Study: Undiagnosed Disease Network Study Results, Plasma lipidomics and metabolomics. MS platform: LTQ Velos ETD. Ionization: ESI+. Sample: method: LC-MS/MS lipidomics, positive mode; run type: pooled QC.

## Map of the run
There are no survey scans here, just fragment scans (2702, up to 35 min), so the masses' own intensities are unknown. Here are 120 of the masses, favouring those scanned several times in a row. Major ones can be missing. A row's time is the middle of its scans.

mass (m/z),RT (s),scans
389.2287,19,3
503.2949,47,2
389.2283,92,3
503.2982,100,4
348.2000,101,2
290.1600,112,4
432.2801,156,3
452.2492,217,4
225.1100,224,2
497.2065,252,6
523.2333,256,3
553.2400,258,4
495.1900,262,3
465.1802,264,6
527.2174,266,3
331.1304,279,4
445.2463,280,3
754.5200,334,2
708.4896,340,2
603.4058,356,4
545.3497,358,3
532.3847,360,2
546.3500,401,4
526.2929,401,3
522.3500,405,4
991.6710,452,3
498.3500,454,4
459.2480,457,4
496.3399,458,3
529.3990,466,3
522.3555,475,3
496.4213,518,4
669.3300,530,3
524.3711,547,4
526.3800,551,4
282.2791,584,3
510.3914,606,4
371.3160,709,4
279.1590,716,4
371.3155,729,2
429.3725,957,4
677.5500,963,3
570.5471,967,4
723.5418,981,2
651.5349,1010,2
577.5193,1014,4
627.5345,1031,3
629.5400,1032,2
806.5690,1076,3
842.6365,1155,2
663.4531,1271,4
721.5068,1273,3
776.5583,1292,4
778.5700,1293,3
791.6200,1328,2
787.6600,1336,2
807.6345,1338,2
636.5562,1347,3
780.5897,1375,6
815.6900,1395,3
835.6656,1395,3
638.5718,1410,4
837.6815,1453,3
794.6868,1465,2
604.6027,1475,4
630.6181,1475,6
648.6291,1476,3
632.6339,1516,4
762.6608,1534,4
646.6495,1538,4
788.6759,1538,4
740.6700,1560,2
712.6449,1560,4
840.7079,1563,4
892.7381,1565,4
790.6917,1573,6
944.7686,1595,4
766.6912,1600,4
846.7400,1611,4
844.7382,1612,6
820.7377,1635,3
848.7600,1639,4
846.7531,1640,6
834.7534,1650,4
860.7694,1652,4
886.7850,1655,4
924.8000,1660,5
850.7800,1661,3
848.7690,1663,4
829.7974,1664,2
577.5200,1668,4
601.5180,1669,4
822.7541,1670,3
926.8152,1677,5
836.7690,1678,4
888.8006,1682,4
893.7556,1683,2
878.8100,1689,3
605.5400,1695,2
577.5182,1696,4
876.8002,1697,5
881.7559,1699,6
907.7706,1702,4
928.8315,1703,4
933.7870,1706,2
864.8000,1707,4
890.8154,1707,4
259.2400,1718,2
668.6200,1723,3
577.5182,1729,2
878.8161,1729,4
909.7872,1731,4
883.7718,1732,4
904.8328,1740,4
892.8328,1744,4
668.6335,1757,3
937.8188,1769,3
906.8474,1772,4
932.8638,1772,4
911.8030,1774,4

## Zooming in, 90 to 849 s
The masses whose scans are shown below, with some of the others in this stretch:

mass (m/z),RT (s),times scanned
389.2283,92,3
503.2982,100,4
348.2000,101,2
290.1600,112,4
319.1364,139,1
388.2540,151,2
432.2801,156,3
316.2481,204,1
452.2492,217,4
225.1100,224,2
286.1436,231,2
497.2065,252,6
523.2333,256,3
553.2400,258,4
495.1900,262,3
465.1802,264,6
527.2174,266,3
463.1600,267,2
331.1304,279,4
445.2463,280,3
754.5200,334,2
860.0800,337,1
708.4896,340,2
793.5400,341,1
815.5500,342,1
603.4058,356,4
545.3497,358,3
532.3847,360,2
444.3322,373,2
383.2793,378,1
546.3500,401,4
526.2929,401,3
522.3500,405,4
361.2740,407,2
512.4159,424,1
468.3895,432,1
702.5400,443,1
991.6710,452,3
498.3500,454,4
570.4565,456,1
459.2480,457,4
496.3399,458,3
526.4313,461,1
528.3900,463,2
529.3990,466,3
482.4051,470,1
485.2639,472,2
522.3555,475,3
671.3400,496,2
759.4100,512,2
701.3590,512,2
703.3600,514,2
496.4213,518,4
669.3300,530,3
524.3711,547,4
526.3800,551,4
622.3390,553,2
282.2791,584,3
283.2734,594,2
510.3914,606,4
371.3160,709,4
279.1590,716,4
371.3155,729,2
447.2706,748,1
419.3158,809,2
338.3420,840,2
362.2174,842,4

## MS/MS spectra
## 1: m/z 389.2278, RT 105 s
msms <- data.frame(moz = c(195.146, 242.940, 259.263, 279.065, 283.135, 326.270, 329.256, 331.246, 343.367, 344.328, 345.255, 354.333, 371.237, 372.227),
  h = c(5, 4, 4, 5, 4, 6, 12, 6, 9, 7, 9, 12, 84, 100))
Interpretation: Ion formula probably C18H33N2O7+. This ion alone may not settle the call.

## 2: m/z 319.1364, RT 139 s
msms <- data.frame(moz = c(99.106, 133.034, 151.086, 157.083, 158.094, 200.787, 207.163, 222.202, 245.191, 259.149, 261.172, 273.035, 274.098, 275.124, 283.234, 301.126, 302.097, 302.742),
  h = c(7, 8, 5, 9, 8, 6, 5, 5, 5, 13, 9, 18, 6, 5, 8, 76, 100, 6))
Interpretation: Ion formula probably C12H24NaO8+.

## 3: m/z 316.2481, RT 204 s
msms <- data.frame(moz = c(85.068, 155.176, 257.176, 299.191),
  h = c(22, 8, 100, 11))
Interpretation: Ion formula C17H34NO4+; adduct and structure open. Confidence 1.00.
Assigned peaks: 257.176 C14H25O4+ loss of C3H9N

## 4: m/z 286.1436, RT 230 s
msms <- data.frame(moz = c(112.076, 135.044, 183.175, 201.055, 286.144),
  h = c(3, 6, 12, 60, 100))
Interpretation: Ion formula C17H20NO3+; adduct and structure open. Confidence 1.00.
Assigned peaks: 112.076 C6H10NO+ | 135.044 C8H7O2+ | 201.055 C12H9O3+ loss of C5H11N | 286.144 C17H20NO3+ (precursor)

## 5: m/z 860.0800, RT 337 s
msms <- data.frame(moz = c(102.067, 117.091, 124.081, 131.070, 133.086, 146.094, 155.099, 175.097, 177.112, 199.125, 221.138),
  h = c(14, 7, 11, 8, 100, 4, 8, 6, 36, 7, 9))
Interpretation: Fragments with one fitting formula: 133.086 C6H13O3+, 131.070 C6H11O3+, 117.091 C6H13O2+. Often a marker: 133.086 (polyethylene glycol unit); isomers are possible. No formula scored well. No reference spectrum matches.

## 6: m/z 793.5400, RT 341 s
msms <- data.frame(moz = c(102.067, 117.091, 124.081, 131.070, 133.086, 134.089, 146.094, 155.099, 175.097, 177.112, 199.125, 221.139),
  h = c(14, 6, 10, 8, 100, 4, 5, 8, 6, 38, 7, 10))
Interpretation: Ion formula probably C40H77N2O13+. This ion alone may not settle the call. Confidence 0.89.
Assigned peaks: 117.091 C6H13O2+ | 131.070 C6H11O3+ | 133.086 C6H13O3+ | 175.097 C8H15O4+ | 177.112 C8H17O4+ | 221.139 C10H21O5+

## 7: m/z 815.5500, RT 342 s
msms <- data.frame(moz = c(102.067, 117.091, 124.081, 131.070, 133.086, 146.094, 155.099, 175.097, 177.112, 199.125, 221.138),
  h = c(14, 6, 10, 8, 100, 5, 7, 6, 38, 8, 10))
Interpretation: Fragments with one fitting formula: 133.086 C6H13O3+, 131.070 C6H11O3+, 117.091 C6H13O2+. Often a marker: 133.086 (polyethylene glycol unit); isomers are possible. No formula scored well. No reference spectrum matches.

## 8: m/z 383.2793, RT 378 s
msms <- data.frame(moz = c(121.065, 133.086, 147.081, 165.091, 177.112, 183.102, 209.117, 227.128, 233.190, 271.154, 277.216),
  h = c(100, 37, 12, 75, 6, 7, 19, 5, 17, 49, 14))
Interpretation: Ion formula C22H39O5+; adduct and structure open. Confidence 1.00.
Assigned peaks: 121.065 C8H9O+ | 147.081 C10H11O+ | 165.091 C10H13O2+ | 183.102 C10H15O3+ | 209.117 C12H17O3+ | 227.128 C12H19O4+ | 233.190 C16H25O+ | 271.154 C14H23O5+ | 277.216 C18H29O2+

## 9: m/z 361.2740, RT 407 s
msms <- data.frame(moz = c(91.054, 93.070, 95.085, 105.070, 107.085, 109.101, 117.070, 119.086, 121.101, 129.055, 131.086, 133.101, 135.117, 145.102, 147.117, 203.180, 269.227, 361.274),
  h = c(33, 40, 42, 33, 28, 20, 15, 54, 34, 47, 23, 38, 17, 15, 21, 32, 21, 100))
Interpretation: Ion formula C23H37O3+; adduct and structure open. Confidence 1.00.
Assigned peaks: 91.054 C7H7+ | 93.070 C7H9+ | 95.085 C7H11+ | 105.070 C8H9+ | 107.085 C8H11+ | 109.101 C8H13+ | 117.070 C9H9+ | 119.086 C9H11+ | 121.101 C9H13+ | 129.055 C6H9O3+ | 131.086 C10H11+ | 133.101 C10H13+ | 135.117 C10H15+ | 145.102 C11H13+ | 147.117 C11H15+ | 203.180 C15H23+ | 269.227 C20H29+ loss of C3H8O3 | 361.274 C23H37O3+ (precursor)

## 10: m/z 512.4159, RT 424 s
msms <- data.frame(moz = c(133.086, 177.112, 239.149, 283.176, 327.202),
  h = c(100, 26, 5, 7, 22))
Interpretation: C26H58NO8+; most likely C26H54O8 as [M+NH4]+. No structure assigned. Confidence 0.96.
Assigned peaks: 133.086 C6H13O3+ | 177.112 C8H17O4+ | 239.149 C10H23O6+ | 283.176 C12H27O7+ | 327.202 C14H31O8+
Chance of each structure for C26H54O8 [M+NH4]+: Dodecylheptaglycol, CCCCCCCCCCCCOCCOCCOCCOCCOCCOCCOCCO: 38% | CCCCCCCCCCC(C)OCCOCCOCCOCCOCCOCCOCCO (in silico): 4% | CCCCCCCC(CCCC)OCCOCCOCCOCCOCCOCCOCCO: 4% | other: 54%

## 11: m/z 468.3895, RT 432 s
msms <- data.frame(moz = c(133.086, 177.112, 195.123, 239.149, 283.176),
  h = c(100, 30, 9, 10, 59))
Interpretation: C24H54NO7+; most likely C24H50O7 as [M+NH4]+. No structure assigned. Confidence 0.96.
Assigned peaks: 195.123 C8H19O5+ | 239.149 C10H23O6+ | 283.176 C12H27O7+

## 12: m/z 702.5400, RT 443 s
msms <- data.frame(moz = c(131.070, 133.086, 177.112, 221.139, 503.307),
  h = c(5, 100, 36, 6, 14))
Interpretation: C35H76NO12+; most likely C35H72O12 as [M+NH4]+. No structure assigned. Confidence 0.95.
Assigned peaks: 131.070 C6H11O3+ | 133.086 C6H13O3+ | 177.112 C8H17O4+ | 221.139 C10H21O5+ | 503.307 C22H47O12+
Chance of each structure for C35H72O12 [M+NH4]+: CCCCCCCCCCCCCOCCOCCOCCOCCOCCOCCOCCOCCOCCOCCOCCO: 26% | CC(C)CCCCCCCCCCOCCOCCOCCOCCOCCOCCOCCOCCOCCOCCOCCO: 11% | other: 63%

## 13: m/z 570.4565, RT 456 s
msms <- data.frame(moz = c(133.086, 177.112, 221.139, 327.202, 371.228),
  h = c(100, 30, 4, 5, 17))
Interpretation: C29H64NO9+; most likely C29H60O9 as [M+NH4]+. No structure assigned. Confidence 0.92. Likely class: Organooxygen compounds.
Assigned peaks: 133.086 C6H13O3+ | 177.112 C8H17O4+ | 221.139 C10H21O5+ | 327.202 C14H31O8+ | 371.228 C16H35O9+
Chance of each structure for C29H60O9 [M+NH4]+: CCCCCCCCCCCC(C)OCCOCCOCCOCCOCCOCCOCCOCCO: 27% | CCCCCCCCCCCCCOCCOCCOCCOCCOCCOCCOCCOCCO: 18% | other: 55%

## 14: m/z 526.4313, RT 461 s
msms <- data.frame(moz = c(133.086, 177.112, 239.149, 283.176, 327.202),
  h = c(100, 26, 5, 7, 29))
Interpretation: C27H60NO8+; most likely C27H56O8 as [M+NH4]+. No structure assigned. Confidence 0.98.
Assigned peaks: 239.149 C10H23O6+ | 283.176 C12H27O7+ | 327.202 C14H31O8+
Chance of each structure for C27H56O8 [M+NH4]+: CCCCCCCCCCCCCOCCOCCOCCOCCOCCOCCOCCO: 17% | CCCCCCCCCCCC(C)OCCOCCOCCOCCOCCOCCOCCO (in silico): 9% | other: 74%

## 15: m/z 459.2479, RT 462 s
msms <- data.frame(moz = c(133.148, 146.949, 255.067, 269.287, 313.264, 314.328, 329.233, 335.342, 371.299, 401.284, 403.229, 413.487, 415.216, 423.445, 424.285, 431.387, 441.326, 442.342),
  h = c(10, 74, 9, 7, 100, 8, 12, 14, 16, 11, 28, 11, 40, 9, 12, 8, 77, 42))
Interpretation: Ion formula probably C21H41NaO7P+. A better scan would help confirm this.

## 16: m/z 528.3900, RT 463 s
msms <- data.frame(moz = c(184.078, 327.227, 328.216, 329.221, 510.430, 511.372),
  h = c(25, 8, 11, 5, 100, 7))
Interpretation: Ion formula probably C29H54NO7+. A better scan would help confirm this. Some main peaks are unassigned, so the spectrum may be mixed.

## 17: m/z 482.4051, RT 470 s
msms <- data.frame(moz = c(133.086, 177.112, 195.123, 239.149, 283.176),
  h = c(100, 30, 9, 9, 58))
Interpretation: C25H56NO7+; most likely C25H52O7 as [M+NH4]+. No structure assigned. Confidence 0.90.
Assigned peaks: 195.123 C8H19O5+ | 239.149 C10H23O6+ | 283.176 C12H27O7+
Chance of each structure for C25H52O7 [M+NH4]+: CCCCCCCCCCCCCOCCOCCOCCOCCOCCOCCO: 24% | CCCCCCCCCCCC(C)OCCOCCOCCOCCOCCOCCO (in silico): 8% | other: 68%

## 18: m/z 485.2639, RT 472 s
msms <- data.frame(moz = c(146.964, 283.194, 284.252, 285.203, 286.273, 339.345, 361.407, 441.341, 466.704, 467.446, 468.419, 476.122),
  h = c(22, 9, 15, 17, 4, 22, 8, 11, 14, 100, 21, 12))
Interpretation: Ion formula C23H43NaO7P+; adduct and structure open. A better scan would help confirm this. Some main peaks are unassigned, so the spectrum may be mixed.

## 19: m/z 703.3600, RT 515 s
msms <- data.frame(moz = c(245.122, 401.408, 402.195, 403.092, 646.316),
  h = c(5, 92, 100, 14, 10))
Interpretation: Ion formula probably C35H59O10P2+. What was isolated is the M+2 isotope of that ion. Confidence 0.50.

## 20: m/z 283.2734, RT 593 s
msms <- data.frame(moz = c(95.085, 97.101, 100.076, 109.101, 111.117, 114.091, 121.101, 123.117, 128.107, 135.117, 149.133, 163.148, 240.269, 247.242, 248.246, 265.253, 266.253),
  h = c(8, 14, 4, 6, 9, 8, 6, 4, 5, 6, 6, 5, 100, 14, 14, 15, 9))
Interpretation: Neutral losses: HNCO to 240.269. Fragments with one fitting formula: 114.091 C6H12NO+, 111.117 C8H15+, 109.101 C8H13+, 97.101 C7H13+, 95.085 C7H11+. Formula candidates: C17H35N2O+, score 0.11. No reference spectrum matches.

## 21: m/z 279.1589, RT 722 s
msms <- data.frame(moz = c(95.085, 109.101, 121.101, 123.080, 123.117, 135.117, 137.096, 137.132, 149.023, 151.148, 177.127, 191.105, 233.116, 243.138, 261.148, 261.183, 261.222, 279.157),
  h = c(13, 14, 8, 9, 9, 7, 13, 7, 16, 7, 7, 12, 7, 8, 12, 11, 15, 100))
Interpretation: Ion formula C16H23O4+; adduct and structure open. Confidence 1.00.
Assigned peaks: 95.085 C7H11+ | 109.101 C8H13+ | 121.101 C9H13+ | 123.080 C8H11O+ | 123.117 C9H15+ | 135.117 C10H15+ | 137.096 C9H13O+ | 137.132 C10H17+ | 149.023 C8H5O3+ | 151.148 C11H19+ | 177.127 C12H17O+ | 233.116 C14H17O3+ loss of C2H6O | 243.138 C16H19O2+ loss of 2 H2O | 261.148 C16H21O3+ loss of H2O | 279.157 C16H23O4+ (precursor)
Chance of each structure for C16H22O4 [M+H]+: Dibutyl phthalate, CCCCOC(=O)c1ccccc1C(=O)OCCCC: 12% | other: 88%

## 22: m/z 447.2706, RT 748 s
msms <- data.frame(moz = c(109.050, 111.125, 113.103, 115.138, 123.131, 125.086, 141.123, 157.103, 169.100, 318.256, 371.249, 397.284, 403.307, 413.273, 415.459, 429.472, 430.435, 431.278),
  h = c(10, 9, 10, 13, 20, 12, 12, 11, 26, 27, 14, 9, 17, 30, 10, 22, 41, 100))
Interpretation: Ion formula probably C24H40NaO6+. Some main peaks are unassigned, so the spectrum may be mixed.

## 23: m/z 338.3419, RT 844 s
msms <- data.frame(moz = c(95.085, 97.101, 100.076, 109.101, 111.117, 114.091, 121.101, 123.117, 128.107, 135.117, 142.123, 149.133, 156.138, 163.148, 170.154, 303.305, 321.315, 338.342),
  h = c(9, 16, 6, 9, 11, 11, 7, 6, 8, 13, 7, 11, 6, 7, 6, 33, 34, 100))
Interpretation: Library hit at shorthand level: FA 22:1 amide | C22H43NO | [M+H]+. The chain is known only by its carbons and double bonds.
Assigned peaks: 97.101 C7H13+ | 109.101 C8H13+ | 111.117 C8H15+ | 114.091 C6H12NO+ | 121.101 C9H13+ | 123.117 C9H15+ | 128.107 C7H14NO+ | 135.117 C10H15+ | 142.123 C8H16NO+ | 149.133 C11H17+ | 156.138 C9H18NO+ | 163.148 C12H19+ | 170.154 C10H20NO+ | 303.305 C22H39+ loss of H2O + NH3 | 321.315 C22H41O+ loss of NH3 | 338.342 C22H44NO+ (precursor)

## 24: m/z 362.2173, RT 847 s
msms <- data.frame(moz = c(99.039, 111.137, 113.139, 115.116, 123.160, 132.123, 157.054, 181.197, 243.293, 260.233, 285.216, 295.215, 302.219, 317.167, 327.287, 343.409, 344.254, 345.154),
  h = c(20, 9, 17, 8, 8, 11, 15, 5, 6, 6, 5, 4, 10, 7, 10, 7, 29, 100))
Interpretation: Ion formula C17H32NO7+; adduct and structure open. A better scan would help confirm this. Some main peaks are unassigned, so the spectrum may be mixed.

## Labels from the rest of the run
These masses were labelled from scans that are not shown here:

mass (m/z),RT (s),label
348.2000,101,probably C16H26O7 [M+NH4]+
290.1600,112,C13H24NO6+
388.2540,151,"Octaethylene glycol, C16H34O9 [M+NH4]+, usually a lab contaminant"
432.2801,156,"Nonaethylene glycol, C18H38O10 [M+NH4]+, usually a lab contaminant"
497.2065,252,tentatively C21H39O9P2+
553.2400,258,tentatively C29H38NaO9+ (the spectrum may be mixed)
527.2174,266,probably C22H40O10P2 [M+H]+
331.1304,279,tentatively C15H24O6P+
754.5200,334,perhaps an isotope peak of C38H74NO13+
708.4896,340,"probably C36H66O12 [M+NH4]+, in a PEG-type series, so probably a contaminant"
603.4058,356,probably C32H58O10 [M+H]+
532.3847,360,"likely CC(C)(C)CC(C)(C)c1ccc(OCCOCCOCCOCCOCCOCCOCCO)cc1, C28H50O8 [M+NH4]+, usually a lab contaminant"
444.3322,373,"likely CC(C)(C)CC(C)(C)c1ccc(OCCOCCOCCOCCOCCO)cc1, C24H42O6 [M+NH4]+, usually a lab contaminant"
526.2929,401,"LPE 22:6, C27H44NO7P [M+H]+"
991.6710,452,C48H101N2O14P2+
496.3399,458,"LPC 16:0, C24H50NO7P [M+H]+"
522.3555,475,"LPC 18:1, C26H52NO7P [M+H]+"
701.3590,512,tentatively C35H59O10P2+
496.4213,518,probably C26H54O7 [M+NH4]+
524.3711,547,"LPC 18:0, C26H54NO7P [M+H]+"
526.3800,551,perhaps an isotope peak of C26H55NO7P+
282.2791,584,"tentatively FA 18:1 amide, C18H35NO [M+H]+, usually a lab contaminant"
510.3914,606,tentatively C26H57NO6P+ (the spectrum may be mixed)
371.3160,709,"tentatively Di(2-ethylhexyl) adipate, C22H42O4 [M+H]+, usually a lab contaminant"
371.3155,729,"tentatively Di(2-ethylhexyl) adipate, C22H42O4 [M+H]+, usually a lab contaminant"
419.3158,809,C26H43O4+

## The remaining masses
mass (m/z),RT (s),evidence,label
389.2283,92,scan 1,tentatively C18H33N2O7+
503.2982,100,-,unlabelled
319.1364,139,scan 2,tentatively C12H24NaO8+
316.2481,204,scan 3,C17H34NO4+
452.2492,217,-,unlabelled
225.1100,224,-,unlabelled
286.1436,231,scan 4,C17H20NO3+
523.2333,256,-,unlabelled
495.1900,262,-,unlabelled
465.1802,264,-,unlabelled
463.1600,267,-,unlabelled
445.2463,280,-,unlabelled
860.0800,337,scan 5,unlabelled
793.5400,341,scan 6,tentatively C40H77N2O13+
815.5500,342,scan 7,unlabelled
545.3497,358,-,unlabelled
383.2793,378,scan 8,C22H39O5+
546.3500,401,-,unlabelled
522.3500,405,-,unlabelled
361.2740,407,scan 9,C23H37O3+
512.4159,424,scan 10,probably C26H54O8 [M+NH4]+
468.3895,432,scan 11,probably C24H50O7 [M+NH4]+
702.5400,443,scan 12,probably C35H72O12 [M+NH4]+
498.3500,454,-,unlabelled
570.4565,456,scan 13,probably C29H60O9 [M+NH4]+
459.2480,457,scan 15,tentatively C21H41NaO7P+
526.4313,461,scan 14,probably C27H56O8 [M+NH4]+
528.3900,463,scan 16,tentatively C29H54NO7+ (the spectrum may be mixed)
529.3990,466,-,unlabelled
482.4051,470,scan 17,probably C25H52O7 [M+NH4]+
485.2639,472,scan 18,probably C23H43NaO7P+ (the spectrum may be mixed)
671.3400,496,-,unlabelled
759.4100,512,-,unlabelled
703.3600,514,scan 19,perhaps an isotope peak of C35H59O10P2+
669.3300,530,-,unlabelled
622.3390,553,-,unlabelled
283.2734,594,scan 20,unlabelled
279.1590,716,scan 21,C16H23O4+
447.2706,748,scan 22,tentatively C24H40NaO6+ (the spectrum may be mixed)
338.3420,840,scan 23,"putatively FA 22:1 amide, C22H43NO [M+H]+, usually a lab contaminant"
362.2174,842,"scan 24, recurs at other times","probably C17H32NO7+ (the spectrum may be mixed) (perhaps background, or a peak's tail)"